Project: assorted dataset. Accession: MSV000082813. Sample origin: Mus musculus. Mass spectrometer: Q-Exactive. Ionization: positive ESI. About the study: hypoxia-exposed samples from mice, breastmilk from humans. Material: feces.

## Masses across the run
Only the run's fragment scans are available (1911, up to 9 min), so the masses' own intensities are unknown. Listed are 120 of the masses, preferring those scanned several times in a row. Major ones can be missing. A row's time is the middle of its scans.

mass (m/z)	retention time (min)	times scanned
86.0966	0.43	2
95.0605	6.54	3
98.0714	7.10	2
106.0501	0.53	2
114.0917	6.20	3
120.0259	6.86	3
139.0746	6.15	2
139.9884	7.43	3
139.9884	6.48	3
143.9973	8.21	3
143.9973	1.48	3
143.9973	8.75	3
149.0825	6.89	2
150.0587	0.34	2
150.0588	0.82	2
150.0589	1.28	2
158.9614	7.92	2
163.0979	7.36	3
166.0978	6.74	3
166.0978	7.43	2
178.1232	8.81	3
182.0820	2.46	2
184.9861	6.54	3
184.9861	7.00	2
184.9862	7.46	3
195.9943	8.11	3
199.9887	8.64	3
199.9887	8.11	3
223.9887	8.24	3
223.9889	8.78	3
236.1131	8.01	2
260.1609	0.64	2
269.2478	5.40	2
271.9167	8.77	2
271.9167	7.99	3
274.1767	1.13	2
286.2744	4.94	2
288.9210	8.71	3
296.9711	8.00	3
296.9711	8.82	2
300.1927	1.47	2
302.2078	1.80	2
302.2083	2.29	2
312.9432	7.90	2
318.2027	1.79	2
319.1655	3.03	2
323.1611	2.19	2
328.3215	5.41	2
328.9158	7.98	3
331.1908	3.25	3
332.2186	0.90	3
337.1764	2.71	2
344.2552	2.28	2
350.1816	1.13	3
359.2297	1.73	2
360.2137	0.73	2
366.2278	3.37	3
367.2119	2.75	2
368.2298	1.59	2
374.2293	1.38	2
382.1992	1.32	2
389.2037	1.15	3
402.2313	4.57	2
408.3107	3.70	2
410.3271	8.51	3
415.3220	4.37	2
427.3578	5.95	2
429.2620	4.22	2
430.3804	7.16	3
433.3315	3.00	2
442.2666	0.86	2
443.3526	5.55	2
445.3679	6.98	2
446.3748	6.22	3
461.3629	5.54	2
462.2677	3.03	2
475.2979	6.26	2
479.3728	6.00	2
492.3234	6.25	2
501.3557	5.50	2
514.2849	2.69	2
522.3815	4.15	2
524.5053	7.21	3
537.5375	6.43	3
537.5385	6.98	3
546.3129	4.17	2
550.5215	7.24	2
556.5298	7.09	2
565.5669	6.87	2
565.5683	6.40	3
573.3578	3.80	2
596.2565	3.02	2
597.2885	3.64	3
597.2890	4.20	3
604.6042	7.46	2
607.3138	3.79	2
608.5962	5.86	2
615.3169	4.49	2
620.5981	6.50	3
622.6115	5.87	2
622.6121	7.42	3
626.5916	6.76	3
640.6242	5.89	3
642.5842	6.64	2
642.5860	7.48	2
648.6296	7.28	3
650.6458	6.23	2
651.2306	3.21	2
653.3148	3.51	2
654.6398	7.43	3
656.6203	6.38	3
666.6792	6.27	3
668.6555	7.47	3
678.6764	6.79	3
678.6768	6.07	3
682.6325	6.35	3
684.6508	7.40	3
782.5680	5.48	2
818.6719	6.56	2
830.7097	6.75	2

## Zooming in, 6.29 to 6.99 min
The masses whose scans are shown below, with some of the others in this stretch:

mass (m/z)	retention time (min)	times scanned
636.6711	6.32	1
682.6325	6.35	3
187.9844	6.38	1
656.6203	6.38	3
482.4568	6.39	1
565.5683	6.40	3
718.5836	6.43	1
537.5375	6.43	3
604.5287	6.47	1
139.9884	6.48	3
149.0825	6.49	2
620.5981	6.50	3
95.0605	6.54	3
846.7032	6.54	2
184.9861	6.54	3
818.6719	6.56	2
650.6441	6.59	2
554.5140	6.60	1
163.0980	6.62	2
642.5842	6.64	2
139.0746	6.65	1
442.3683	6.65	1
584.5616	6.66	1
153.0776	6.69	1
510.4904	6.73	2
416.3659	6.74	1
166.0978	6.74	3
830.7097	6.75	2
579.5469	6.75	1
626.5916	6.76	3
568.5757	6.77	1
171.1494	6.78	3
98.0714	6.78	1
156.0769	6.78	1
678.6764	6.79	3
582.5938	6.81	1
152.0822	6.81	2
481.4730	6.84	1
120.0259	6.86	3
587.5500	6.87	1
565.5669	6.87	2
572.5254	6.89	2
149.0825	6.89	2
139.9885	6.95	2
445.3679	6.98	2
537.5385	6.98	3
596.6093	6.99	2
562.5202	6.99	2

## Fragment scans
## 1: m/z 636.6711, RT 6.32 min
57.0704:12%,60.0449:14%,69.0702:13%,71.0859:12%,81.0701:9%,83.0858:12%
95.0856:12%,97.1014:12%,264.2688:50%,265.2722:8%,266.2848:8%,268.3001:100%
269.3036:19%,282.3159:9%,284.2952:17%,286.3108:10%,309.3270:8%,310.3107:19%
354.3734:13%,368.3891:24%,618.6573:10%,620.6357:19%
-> Fragments with one fitting formula: 97.1014 C7H13+, 95.0856 C7H11+, 83.0858 C6H11+, 81.0701 C6H9+, 71.0859 C5H11+, 69.0702 C5H9+, 60.0449 C2H6NO+, 57.0704 C4H9+.

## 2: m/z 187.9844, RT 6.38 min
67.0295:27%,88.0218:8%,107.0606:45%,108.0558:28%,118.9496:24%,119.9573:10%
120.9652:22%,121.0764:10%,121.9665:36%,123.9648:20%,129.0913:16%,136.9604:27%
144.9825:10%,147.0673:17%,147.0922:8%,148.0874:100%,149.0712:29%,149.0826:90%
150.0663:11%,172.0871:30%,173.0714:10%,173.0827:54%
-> Fragments with one fitting formula: 67.0295 C3H3N2+.

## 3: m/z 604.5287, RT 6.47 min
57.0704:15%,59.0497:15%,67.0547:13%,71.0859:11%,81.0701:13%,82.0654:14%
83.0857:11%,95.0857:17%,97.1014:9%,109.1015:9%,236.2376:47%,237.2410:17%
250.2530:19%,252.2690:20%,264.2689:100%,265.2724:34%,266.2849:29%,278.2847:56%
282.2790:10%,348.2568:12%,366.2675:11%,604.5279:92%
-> Tentative formulas, best first: C38H70NO4+ 0.30. Fragments with one fitting formula: 109.1015 C8H13+, 97.1014 C7H13+, 95.0857 C7H11+, 83.0857 C6H11+, 82.0654 C5H8N+, 81.0701 C6H9+, 71.0859 C5H11+, 67.0547 C5H7+, 59.0497 C3H7O+, 57.0704 C4H9+.

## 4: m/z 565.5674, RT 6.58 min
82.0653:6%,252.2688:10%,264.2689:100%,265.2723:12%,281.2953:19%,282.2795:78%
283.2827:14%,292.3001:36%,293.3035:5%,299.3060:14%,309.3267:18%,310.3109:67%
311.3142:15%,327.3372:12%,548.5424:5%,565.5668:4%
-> Tentatively N-[2-(hexadecanoylamino)ethyl]octadecanamide, CCCCCCCCCCCCCCCCCC(=O)NCCNC(=O)CCCCCCCCCCCCCCC or a related isomer (C36H72N2O2, [M+H]+).
Peak assignments:
82.0653 C5H8N+
252.2688 C17H34N+
264.2689 C18H34N+
281.2953 C18H37N2+
282.2795 C18H36NO+
292.3001 C20H38N+
299.3060 C18H39N2O+
309.3267 C20H41N2+
310.3109 C20H40NO+
327.3372 C20H43N2O+
548.5424 C36H70NO2+ (NH3 lost)
565.5668 precursor

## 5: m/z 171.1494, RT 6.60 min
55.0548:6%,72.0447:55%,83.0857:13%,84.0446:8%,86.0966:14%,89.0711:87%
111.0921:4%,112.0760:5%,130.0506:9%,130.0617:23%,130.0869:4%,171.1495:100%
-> Ion C9H19N2O+, likely [M+H]+ of C9H18N2O; structure open.
Structure candidates for C9H18N2O [M+H]+, most likely first:
3-Cyclohexyl-1,1-dimethylurea, CN(C)C(=O)NC1CCCCC1 0.45
something else 0.55
Peak assignments:
55.0548 C4H7+
72.0447 C3H6NO+ (C6H13N lost)
83.0857 C6H11+ (C3H8N2O lost)
84.0446 C4H6NO+ (C5H13N lost)
86.0966 C5H12N+ (C4H7NO lost)
89.0711 C3H9N2O+ (C6H10 lost)
111.0921 C6H11N2+ (C3H8O lost)
112.0760 C6H10NO+ (C3H9N lost)
171.1495 precursor

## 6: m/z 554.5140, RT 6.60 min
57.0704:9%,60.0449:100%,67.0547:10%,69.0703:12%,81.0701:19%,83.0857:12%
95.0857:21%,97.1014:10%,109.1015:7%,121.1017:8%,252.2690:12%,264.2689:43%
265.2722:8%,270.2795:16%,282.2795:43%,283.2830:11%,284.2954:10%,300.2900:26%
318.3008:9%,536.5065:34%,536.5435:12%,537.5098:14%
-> Tentatively the lipid Cer 34:1;O3 (C34H67NO4, [M+H]+).
Peak assignments:
57.0704 C4H9+
60.0449 C2H6NO+
67.0547 C5H7+
69.0703 C5H9+
81.0701 C6H9+
83.0857 C6H11+
95.0857 C7H11+
97.1014 C7H13+
109.1015 C8H13+
121.1017 C9H13+
252.2690 C17H34N+
264.2689 C18H34N+
270.2795 C17H36NO+
282.2795 C18H36NO+
284.2954 C18H38NO+
300.2900 C18H38NO2+
318.3008 C18H40NO3+
536.5065 C34H66NO3+ (H2O lost)

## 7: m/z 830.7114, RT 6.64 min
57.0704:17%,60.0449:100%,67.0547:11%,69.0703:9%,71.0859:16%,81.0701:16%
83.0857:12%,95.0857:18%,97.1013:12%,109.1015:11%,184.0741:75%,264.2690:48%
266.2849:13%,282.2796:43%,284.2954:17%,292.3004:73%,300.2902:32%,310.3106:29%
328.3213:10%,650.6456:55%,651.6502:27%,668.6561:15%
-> Fragments with one fitting formula: 109.1015 C8H13+, 97.1013 C7H13+, 95.0857 C7H11+, 83.0857 C6H11+, 81.0701 C6H9+, 71.0859 C5H11+, 69.0703 C5H9+, 67.0547 C5H7+, 60.0449 C2H6NO+, 57.0704 C4H9+.

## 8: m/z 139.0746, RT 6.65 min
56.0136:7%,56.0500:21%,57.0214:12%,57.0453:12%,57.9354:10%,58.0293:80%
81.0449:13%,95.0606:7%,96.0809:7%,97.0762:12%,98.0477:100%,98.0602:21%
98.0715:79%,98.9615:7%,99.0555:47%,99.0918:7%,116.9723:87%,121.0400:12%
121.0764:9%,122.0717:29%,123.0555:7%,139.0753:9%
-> Fragments with one fitting formula: 123.0555 C6H7N2O+, 122.0717 C6H8N3+, 99.0555 C4H7N2O+, 98.0715 C4H8N3+, 98.0602 C5H8NO+, 97.0762 C5H9N2+, 95.0606 C5H7N2+, 81.0449 C4H5N2+.

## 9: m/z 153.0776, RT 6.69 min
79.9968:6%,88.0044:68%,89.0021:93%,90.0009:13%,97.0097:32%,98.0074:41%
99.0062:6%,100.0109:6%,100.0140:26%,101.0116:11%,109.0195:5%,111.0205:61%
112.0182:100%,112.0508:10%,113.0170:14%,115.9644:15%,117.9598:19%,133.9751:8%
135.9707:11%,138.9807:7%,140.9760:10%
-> Best ion formula, uncertain: C6H9N4O+. This spectrum alone may not be enough to confirm it. Some main peaks are unassigned, so the spectrum may be mixed.

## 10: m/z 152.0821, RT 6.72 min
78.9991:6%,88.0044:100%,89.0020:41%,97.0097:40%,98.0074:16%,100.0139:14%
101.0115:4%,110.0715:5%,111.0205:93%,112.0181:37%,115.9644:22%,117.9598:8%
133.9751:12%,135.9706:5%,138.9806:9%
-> Best ion formula, uncertain: C7H10N3O+. This scan alone may not settle the call. Some main peaks are unassigned, so the spectrum may be mixed.

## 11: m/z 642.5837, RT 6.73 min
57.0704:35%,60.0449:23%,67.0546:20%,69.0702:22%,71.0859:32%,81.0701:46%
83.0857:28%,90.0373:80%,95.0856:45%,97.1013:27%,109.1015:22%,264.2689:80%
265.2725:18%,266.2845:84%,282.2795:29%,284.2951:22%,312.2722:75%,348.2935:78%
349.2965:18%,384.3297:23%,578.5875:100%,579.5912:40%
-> Ion C39H80NO3S+, likely [M+H]+ of C39H79NO3S; structure open.
Peak assignments:
57.0704 C4H9+
60.0449 C2H6NO+
67.0546 C5H7+
69.0702 C5H9+
71.0859 C5H11+
81.0701 C6H9+
83.0857 C6H11+
90.0373 C3H8NS+
95.0856 C7H11+
97.1013 C7H13+
109.1015 C8H13+
264.2689 C18H34N+
266.2845 C18H36N+
282.2795 C18H36NO+
284.2951 C18H38NO+
312.2722 C19H38NS+
348.2935 C19H42NO2S+
384.3297 C23H46NOS+
578.5875 C38H76NO2+ (CH4OS lost)

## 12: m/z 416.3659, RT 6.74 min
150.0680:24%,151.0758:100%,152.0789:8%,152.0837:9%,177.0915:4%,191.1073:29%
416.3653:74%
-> Tentative formulas, best first: C24H51NO2P+ 0.15.

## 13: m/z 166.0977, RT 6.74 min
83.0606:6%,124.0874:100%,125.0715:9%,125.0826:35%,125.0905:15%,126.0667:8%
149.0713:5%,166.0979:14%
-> Ion C8H12N3O+, likely [M+H]+ of C8H11N3O; structure open.
Structure candidates for C8H11N3O [M+H]+, most likely first:
N-(2,5-dimethylpyrimidin-4-yl)acetamide, CC(=O)Nc1nc(C)ncc1C (in silico) 0.09
CC(=O)Nc1cnc(C)nc1C (in silico) 0.04
CC(=O)Nc1nc(C)cnc1C (in silico) 0.04
something else 0.83
Peak assignments:
83.0606 C4H7N2+ (C4H5NO lost)
124.0874 C6H10N3+ (C2H2O lost)
125.0715 C6H9N2O+ (C2H3N lost)
126.0667 C5H8N3O+ (C3H4 lost)
149.0713 C8H9N2O+ (NH3 lost)
166.0979 precursor

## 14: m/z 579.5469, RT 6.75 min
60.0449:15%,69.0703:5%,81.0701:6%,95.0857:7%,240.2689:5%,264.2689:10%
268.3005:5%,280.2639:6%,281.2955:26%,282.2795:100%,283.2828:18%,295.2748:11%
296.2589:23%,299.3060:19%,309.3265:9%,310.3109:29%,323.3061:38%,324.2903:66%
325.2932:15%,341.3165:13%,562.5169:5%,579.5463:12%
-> Ion C36H71N2O3+, likely [M+H]+ of C36H70N2O3; structure open.
Structure candidates for C36H70N2O3 [M+H]+, most likely first:
CCCCCCCCCCCCCCCC(=O)NCCN(C(C)=O)C(=O)CCCCCCCCCCCCCCC (in silico) 0.13
CCCCCCCCCCCCCCCC(=O)N(CCNC(C)=O)C(=O)CCCCCCCCCCCCCCC (in silico) 0.03
something else 0.84
Peak assignments:
60.0449 C2H6NO+
69.0703 C5H9+
81.0701 C6H9+
95.0857 C7H11+
240.2689 C16H34N+
264.2689 C18H34N+
268.3005 C18H38N+
280.2639 C18H34NO+
281.2955 C18H37N2+
282.2795 C18H36NO+
295.2748 C18H35N2O+
296.2589 C18H34NO2+
299.3060 C18H39N2O+
309.3265 C20H41N2+
310.3109 C20H40NO+
323.3061 C20H39N2O+
324.2903 C20H38NO2+
341.3165 C20H41N2O2+
579.5463 precursor

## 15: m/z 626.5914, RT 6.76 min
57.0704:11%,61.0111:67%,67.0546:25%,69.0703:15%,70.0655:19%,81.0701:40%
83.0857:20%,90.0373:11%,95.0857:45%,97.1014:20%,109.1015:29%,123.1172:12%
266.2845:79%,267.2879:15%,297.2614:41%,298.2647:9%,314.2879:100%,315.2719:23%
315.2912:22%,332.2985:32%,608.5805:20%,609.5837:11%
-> Best ion formula, uncertain: C39H80NO2S+.
Structure candidates for C39H79NO2S [M+H]+, most likely first:
CCCCCCCCCCCCCCCCCCCC(=O)NC(CSC)C(O)CCCCCCCCCCCCCCC (in silico) 0.12
something else 0.88
Peak assignments:
57.0704 C4H9+
61.0111 C2H5S+
67.0546 C5H7+
69.0703 C5H9+
70.0655 C4H8N+
81.0701 C6H9+
83.0857 C6H11+
90.0373 C3H8NS+
95.0857 C7H11+
97.1014 C7H13+
109.1015 C8H13+
123.1172 C9H15+
266.2845 C18H36N+
297.2614 C19H37S+
314.2879 C19H40NS+
315.2719 C19H39OS+
332.2985 C19H42NOS+
608.5805 C39H78NOS+ (H2O lost)

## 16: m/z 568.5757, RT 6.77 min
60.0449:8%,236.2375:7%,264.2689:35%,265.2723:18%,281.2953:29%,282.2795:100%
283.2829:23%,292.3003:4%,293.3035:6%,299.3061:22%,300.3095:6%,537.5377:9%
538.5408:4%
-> Best ion formula, uncertain: C35H74N3O2+. This scan alone may not settle the call.
Structure candidates for C35H70N2O2 [M+NH4]+, most likely first:
N-[2-(hexadecanoylamino)ethyl]heptadecanamide, CCCCCCCCCCCCCCCCC(=O)NCCNC(=O)CCCCCCCCCCCCCCC 0.32
something else 0.68
Peak assignments:
60.0449 C2H6NO+
236.2375 C16H30N+
264.2689 C18H34N+
281.2953 C18H37N2+
282.2795 C18H36NO+
292.3003 C20H38N+
299.3061 C18H39N2O+
537.5377 C34H69N2O2+ (CH5N lost)

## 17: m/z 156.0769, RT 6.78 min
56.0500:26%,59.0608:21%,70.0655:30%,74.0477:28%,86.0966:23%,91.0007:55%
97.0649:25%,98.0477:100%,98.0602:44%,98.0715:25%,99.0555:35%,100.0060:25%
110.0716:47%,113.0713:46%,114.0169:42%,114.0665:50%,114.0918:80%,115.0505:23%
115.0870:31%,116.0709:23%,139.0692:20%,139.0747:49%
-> Ion C6H10N3O2+, likely [M+H]+ of C6H9N3O2; structure open.
Peak assignments:
56.0500 C3H6N+
59.0608 C2H7N2+ (C4H3NO2 lost)
70.0655 C4H8N+ (C2H2N2O2 lost)
98.0602 C5H8NO+ (CH2N2O lost)
98.0715 C4H8N3+ (C2H2O2 lost)
99.0555 C4H7N2O+ (C2H3NO lost)
110.0716 C5H8N3+ (CH2O2 lost)
113.0713 C5H9N2O+ (HNCO lost)
114.0665 C4H8N3O+ (C2H2O lost)
115.0505 C4H7N2O2+ (C2H3N lost)
116.0709 C5H10NO2+ (CN2 lost)
139.0747 C6H9N3O+•

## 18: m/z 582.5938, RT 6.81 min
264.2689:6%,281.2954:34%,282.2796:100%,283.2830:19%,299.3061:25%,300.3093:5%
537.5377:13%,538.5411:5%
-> Likely N-[2-(hexadecanoylamino)ethyl]octadecanamide, CCCCCCCCCCCCCCCCCC(=O)NCCNC(=O)CCCCCCCCCCCCCCC or a close isomer (C36H72N2O2, [M+NH4]+).
Peak assignments:
264.2689 C18H34N+
281.2954 C18H37N2+
282.2796 C18H36NO+
299.3061 C18H39N2O+
537.5377 C34H69N2O2+ (C2H7N lost)

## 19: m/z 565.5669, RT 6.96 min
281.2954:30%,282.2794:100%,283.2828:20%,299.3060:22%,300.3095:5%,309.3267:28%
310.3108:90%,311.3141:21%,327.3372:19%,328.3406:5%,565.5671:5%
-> Elutes with scan 18, and together they fit one molecule, C36H72N2O2, as [M+NH4]+ there and [M+H]+ here. Likely N-[2-(hexadecanoylamino)ethyl]octadecanamide, CCCCCCCCCCCCCCCCCC(=O)NCCNC(=O)CCCCCCCCCCCCCCC or a close isomer (C36H72N2O2, [M+H]+). Likely class: Fatty Acyls.
Peak assignments:
281.2954 C18H37N2+
282.2794 C18H36NO+
299.3060 C18H39N2O+
309.3267 C20H41N2+
310.3108 C20H40NO+
327.3372 C20H43N2O+
565.5671 precursor

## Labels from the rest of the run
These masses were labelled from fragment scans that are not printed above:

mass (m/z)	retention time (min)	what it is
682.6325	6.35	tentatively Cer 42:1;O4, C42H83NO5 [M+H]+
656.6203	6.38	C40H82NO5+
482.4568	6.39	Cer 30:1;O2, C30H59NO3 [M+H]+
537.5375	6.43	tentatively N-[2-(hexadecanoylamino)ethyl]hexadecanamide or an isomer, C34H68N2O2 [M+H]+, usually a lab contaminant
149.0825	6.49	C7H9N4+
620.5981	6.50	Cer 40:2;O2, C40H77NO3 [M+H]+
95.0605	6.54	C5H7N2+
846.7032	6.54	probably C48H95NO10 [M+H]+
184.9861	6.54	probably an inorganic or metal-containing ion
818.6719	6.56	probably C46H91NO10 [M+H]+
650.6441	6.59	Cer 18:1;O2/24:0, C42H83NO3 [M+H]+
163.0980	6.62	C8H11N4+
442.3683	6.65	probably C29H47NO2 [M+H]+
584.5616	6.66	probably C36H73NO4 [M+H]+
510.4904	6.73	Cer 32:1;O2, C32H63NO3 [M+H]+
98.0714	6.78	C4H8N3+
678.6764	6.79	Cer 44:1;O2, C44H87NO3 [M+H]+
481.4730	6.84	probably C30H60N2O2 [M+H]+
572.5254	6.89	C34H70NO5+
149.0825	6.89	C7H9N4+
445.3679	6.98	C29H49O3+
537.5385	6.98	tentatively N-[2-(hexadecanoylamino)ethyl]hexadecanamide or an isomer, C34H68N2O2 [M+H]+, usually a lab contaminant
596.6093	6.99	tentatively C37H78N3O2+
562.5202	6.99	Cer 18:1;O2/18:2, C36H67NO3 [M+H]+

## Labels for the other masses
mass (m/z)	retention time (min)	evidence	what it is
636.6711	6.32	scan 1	unknown
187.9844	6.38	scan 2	unknown
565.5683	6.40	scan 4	tentatively N-[2-(hexadecanoylamino)ethyl]octadecanamide or an isomer, C36H72N2O2 [M+H]+, usually a lab contaminant
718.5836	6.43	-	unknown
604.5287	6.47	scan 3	unknown
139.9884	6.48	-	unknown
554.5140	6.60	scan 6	tentatively Cer 34:1;O3, C34H67NO4 [M+H]+
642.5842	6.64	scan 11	probably C39H79NO3S [M+H]+
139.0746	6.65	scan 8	unknown
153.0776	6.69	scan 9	tentatively C6H9N4O+ (the spectrum may be mixed)
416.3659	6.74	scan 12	unknown
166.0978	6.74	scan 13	probably C8H11N3O [M+H]+
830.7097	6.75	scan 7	unknown
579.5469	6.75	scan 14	probably C36H70N2O3 [M+H]+
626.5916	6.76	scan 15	tentatively C39H80NO2S+
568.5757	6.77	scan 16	tentatively C35H74N3O2+
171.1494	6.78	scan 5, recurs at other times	probably C9H18N2O [M+H]+ (perhaps background, or a peak's tail)
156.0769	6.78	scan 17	probably C6H9N3O2 [M+H]+
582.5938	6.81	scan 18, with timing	probably [M+NH4]+ of the molecule that gives 565.5669 (likely N-[2-(hexadecanoylamino)ethyl]octadecanamide or an isomer), usually a lab contaminant
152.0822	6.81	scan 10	tentatively C7H10N3O+ (the spectrum may be mixed)
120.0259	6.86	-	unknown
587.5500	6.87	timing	probably [M+Na]+ of the molecule that gives 565.5669 (likely N-[2-(hexadecanoylamino)ethyl]octadecanamide or an isomer), usually a lab contaminant
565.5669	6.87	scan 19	likely N-[2-(hexadecanoylamino)ethyl]octadecanamide or an isomer, C36H72N2O2 [M+H]+, usually a lab contaminant
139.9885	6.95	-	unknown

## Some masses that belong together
- At 6.87 min, 3 masses probably come from one molecule, likely N-[2-(hexadecanoylamino)ethyl]octadecanamide or an isomer (C36H72N2O2), usually a lab contaminant: 565.5669 [M+H]+, 587.5500 [M+Na]+ and 582.5938 [M+NH4]+.